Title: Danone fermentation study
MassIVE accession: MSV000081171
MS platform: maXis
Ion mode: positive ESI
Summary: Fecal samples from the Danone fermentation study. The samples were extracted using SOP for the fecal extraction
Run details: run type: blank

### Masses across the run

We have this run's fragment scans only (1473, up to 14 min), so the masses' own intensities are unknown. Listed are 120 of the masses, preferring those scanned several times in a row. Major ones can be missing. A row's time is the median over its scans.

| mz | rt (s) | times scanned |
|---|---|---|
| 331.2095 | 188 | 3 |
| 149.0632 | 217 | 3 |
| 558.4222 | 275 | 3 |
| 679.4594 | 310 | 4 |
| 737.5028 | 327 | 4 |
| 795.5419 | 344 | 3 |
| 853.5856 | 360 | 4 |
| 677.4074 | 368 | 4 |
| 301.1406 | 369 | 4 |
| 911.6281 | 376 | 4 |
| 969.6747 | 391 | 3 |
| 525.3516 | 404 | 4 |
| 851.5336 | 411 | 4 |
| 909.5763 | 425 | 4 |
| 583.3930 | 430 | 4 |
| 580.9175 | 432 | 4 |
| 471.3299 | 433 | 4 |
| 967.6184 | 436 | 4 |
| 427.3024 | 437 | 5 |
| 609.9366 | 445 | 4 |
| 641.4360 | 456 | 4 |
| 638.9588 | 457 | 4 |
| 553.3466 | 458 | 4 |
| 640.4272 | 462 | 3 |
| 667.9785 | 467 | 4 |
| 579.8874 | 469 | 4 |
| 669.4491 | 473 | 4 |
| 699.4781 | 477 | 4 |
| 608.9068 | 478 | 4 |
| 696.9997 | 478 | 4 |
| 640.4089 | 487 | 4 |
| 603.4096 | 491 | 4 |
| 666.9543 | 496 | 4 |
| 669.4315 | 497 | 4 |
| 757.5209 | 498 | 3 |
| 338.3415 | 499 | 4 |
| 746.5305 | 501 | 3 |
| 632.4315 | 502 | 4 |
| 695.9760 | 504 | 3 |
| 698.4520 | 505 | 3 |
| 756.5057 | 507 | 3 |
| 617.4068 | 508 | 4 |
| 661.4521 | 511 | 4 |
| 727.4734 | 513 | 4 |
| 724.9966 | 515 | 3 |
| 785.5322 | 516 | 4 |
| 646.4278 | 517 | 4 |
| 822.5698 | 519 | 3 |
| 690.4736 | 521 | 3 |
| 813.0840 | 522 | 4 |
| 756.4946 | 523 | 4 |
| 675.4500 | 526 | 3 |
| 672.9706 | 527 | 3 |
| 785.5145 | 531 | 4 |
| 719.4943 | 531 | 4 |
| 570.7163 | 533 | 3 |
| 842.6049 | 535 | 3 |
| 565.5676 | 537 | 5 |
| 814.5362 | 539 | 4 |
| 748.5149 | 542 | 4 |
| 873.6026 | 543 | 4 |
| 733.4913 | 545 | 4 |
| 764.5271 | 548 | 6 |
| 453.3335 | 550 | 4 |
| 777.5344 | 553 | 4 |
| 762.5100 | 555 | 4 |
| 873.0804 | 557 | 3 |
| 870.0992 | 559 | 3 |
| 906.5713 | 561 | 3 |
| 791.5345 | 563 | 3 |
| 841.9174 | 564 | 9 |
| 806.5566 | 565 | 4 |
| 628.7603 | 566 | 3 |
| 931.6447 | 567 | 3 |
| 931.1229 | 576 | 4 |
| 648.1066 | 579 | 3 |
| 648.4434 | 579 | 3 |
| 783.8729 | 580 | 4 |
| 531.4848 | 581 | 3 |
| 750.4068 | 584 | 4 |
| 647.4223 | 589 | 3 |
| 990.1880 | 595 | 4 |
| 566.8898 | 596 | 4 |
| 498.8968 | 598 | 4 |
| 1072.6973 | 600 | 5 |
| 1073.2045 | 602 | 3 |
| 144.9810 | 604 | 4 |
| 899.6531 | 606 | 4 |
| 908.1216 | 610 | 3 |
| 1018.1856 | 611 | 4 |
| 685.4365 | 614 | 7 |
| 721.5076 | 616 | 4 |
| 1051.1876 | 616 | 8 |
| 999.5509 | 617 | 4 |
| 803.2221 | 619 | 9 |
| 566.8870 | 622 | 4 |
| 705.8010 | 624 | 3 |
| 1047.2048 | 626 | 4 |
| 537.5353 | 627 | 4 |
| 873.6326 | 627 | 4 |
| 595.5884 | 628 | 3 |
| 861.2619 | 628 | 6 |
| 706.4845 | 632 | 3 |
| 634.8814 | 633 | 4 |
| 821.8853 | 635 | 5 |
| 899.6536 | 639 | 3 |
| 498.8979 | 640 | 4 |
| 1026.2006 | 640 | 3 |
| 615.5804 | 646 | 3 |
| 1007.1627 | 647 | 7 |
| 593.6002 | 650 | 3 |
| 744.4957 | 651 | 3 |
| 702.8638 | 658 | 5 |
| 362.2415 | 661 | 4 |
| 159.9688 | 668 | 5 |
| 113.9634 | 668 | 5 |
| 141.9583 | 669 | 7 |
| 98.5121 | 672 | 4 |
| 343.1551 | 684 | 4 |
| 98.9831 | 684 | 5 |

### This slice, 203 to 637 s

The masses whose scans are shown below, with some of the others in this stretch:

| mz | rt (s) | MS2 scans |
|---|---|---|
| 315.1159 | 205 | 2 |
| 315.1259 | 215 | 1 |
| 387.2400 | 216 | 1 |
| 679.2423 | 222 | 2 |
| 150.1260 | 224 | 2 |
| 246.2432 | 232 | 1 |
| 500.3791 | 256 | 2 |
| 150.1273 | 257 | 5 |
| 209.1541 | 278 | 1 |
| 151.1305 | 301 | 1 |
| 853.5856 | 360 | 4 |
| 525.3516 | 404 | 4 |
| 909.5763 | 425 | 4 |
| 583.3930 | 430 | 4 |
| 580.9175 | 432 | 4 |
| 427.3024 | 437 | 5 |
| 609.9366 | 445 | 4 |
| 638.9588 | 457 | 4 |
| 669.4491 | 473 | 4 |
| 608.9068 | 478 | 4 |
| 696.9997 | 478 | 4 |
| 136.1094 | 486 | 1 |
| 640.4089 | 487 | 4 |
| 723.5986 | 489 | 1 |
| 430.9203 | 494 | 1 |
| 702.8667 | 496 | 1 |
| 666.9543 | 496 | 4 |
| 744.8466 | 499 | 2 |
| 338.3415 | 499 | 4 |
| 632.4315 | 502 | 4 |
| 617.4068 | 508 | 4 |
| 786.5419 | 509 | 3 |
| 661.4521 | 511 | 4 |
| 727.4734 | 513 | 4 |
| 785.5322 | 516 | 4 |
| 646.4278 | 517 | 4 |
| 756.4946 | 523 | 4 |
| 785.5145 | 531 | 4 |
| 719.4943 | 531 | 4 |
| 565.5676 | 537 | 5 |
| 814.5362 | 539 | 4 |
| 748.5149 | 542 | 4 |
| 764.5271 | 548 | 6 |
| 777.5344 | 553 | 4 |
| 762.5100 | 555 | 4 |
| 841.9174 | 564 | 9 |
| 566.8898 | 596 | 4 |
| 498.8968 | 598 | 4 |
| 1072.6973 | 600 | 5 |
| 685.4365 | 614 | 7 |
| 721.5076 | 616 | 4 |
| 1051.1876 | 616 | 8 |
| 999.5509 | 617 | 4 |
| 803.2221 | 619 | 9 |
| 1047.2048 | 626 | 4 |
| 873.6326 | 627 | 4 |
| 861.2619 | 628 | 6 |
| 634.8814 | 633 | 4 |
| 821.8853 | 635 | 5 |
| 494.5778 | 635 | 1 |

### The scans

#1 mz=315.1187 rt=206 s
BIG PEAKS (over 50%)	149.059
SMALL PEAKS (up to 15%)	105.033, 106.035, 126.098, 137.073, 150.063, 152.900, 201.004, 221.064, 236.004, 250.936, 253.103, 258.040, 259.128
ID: Ranked ion formulas (unconfirmed): C13H19N2O7+, score 0.57. If right, neutral C13H18N2O7, [M+H]+. If C13H19N2O7+: fragments: 149.059 C9H9O2+, 105.033 C7H5O+. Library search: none.

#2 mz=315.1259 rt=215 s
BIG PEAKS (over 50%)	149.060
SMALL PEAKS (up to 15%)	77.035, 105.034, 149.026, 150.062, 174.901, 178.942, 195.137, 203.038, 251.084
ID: Ranked ion formulas (unconfirmed): C15H23O5S+, score 0.34. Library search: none.

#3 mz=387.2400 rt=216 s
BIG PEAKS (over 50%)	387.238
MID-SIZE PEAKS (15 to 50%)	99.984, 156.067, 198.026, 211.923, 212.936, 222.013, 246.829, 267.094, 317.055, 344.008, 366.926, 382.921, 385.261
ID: Ion formula probably C20H35O7+. May be an in-source fragment. Much of the strong signal is not assigned to this ion.

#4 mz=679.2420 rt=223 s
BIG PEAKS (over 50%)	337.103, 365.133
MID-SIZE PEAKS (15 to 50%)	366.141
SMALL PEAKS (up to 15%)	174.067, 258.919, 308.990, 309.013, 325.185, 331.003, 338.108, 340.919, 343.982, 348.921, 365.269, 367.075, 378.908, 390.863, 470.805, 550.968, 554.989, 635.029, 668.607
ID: Ion formula probably C35H35N8O5S+. A better scan would help confirm this. Confidence 0.73.
Possible structures for C35H34N8O5S [M+H]+ (probability): [C-]#[N+]C(=Cc1cc2c(s1)-c1ccc(N(C)CCOC(=O)NCc3ccc(COc4nc(N)nc5nc[nH]c45)cc3)cc1C2(C)C)C(=O)OC, p=0.19; COC(=O)C(C#N)=Cc1cc2c(s1)-c1ccc(N(C)CCOC(=O)NCc3ccc(COc4nc(N)nc5nc[nH]c45)cc3)cc1C2(C)C, p=0.11; other, p=0.70
Peak formulas, by exact mass: 309.013 = C8H5N8O4S+

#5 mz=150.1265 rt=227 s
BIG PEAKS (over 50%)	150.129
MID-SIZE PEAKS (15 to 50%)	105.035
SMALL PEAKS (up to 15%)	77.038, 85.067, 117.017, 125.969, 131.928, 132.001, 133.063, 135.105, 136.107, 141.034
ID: The ion is C10H16N+.

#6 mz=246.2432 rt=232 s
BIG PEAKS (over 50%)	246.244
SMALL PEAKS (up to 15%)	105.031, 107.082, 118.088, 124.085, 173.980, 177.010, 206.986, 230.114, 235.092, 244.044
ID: Ion formula probably C14H32NO2+.

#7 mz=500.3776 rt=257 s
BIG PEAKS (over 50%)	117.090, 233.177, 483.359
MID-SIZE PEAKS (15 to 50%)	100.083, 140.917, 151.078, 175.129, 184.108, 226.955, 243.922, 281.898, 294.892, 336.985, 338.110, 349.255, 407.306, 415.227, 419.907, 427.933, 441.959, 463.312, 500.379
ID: The ion is C24H54NO9+. A better scan would help confirm this. Much of the strong signal is not assigned to this ion.

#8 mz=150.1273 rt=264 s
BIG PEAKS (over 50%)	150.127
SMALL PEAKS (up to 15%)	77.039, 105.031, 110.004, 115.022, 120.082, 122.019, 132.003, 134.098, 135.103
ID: Ion formula probably C10H16N+. A better scan would help confirm this.

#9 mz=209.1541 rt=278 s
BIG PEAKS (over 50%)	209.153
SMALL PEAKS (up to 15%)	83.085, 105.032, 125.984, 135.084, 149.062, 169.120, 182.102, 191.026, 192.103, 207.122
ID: Ion formula probably C13H21O2+. A better scan would help confirm this.

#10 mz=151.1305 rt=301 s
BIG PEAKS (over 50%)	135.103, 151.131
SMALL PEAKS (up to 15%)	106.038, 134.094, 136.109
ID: Ion formula probably C10H16N+. The selected precursor is its M+1 isotope peak.

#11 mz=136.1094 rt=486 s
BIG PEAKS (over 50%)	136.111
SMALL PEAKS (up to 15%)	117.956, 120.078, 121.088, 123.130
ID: Ion formula probably C9H14N+. Confidence 0.90.
Peak formulas, by exact mass: 136.111 = C9H14N+ precursor; 121.088 = C8H11N+•

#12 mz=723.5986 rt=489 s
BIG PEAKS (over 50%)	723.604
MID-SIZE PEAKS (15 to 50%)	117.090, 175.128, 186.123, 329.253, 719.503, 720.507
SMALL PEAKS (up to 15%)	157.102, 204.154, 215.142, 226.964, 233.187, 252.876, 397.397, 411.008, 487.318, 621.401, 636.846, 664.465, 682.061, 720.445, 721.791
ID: Ion formula probably C44H80N2NaO4+. Another ion of the same compound would help confirm this.

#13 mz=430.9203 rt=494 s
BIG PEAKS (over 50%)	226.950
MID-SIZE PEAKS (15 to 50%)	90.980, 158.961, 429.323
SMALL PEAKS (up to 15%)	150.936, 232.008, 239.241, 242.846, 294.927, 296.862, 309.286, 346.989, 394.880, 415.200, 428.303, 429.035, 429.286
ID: Likely inorganic or metal-containing ion. Confidence 0.80.

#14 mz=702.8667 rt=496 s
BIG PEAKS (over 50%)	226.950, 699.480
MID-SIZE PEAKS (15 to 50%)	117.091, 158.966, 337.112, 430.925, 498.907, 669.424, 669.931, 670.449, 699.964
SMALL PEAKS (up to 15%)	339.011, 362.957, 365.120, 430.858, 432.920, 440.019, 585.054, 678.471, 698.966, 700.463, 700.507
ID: Low-mass fragments fit 117.091 C6H13O2+. No confident formula. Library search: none.

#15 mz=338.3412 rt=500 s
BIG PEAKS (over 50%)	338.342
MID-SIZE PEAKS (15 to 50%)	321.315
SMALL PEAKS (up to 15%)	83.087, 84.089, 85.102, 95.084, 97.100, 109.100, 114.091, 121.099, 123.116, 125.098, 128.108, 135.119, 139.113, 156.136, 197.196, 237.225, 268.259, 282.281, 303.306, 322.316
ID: Probably FA 22:1 amide, C22H43NO, as [M+H]+. A better scan would help confirm this. Confidence 0.73.
Peak formulas, by exact mass: 338.342 = C22H44NO+ precursor; 321.315 = C22H41O+ (loss of NH3); 303.306 = C22H39+ (loss of H2O + NH3); 128.108 = C7H14NO+; 123.116 = C9H15+; 114.091 = C6H12NO+; 97.100 = C7H13+

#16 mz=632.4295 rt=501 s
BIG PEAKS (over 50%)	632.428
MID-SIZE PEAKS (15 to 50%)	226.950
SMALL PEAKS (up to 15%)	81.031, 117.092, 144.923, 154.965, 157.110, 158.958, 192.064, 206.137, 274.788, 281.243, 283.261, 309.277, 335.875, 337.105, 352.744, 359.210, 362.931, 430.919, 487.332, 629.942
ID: Ion formula probably C33H63NO8P+. A better scan would help confirm this.

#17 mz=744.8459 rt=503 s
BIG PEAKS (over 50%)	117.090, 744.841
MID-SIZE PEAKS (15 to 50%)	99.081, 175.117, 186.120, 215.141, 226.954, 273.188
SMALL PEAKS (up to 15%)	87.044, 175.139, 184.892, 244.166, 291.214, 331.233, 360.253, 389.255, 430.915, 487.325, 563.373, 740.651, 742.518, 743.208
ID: Low-mass fragments fit 99.081 C6H11O+, 87.044 C4H7O2+. No confident formula. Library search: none.

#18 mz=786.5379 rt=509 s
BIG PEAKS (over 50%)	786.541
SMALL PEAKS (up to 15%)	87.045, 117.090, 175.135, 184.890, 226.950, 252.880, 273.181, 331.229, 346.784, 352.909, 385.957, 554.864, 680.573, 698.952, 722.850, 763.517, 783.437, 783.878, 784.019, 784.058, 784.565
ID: Ion formula probably C46H77NO7P+. A better scan would help confirm this.

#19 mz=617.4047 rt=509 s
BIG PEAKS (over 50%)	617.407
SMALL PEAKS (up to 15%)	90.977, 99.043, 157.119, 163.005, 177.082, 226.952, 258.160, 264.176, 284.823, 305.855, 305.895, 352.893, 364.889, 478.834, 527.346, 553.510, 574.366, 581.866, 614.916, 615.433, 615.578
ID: Ion formula probably C36H57O8+. A better scan would help confirm this.

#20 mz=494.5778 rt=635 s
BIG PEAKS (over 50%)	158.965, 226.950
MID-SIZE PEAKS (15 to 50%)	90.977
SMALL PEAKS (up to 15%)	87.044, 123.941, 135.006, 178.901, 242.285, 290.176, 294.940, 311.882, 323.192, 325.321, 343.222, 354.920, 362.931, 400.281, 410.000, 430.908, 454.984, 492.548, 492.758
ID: Likely inorganic or metal-containing ion. Confidence 0.65.

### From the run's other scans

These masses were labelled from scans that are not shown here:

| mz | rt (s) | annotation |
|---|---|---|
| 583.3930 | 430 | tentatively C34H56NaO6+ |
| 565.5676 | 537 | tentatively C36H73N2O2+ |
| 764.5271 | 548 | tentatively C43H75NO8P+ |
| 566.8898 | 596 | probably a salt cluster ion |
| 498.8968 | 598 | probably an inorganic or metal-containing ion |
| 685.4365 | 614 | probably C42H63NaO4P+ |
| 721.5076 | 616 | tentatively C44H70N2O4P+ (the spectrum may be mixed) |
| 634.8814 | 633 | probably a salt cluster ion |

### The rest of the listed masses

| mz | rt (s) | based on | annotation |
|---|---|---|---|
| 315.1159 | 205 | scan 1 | unlabelled |
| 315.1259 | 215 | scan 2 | unlabelled |
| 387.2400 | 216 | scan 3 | tentatively C20H35O7+ (the spectrum may be mixed) |
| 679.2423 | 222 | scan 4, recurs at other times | tentatively C35H35N8O5S+ (perhaps background, or a peak's tail) |
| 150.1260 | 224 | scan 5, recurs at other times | probably C10H16N+ (perhaps background, or a peak's tail) |
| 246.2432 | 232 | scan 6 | tentatively C14H32NO2+ |
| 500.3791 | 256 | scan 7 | probably C24H54NO9+ (the spectrum may be mixed) |
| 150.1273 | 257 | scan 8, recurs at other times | tentatively C10H16N+ (perhaps background, or a peak's tail) |
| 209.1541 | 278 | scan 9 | tentatively C13H21O2+ |
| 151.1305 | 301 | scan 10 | perhaps an isotope peak of C10H16N+ |
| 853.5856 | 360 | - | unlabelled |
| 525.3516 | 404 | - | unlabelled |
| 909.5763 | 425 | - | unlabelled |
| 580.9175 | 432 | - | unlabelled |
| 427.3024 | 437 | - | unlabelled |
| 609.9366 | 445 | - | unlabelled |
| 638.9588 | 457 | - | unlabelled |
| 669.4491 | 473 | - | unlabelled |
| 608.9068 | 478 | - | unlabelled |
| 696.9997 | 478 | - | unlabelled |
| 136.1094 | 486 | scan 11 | tentatively C9H14N+ |
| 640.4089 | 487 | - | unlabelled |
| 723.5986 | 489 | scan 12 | tentatively C44H80N2NaO4+ |
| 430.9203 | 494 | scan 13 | probably an inorganic or metal-containing ion |
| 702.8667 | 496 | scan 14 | unlabelled |
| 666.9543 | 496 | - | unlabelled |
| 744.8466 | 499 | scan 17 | unlabelled |
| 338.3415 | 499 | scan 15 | likely FA 22:1 amide, C22H43NO [M+H]+, usually a lab contaminant |
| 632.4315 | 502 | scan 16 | tentatively C33H63NO8P+ |
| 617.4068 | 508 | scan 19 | tentatively C36H57O8+ |
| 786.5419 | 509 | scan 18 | tentatively C46H77NO7P+ |
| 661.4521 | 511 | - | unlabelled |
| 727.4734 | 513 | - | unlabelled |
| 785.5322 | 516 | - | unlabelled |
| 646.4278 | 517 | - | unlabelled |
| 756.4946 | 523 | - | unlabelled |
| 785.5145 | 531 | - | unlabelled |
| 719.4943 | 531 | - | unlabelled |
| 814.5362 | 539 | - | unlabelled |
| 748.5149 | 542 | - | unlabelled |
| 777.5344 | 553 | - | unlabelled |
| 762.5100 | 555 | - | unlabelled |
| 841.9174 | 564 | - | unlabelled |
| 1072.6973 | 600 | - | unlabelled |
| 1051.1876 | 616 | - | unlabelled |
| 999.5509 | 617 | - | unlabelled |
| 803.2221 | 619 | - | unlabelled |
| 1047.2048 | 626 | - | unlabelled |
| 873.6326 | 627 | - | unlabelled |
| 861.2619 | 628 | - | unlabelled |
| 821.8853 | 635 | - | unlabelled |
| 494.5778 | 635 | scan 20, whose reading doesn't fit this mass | unlabelled |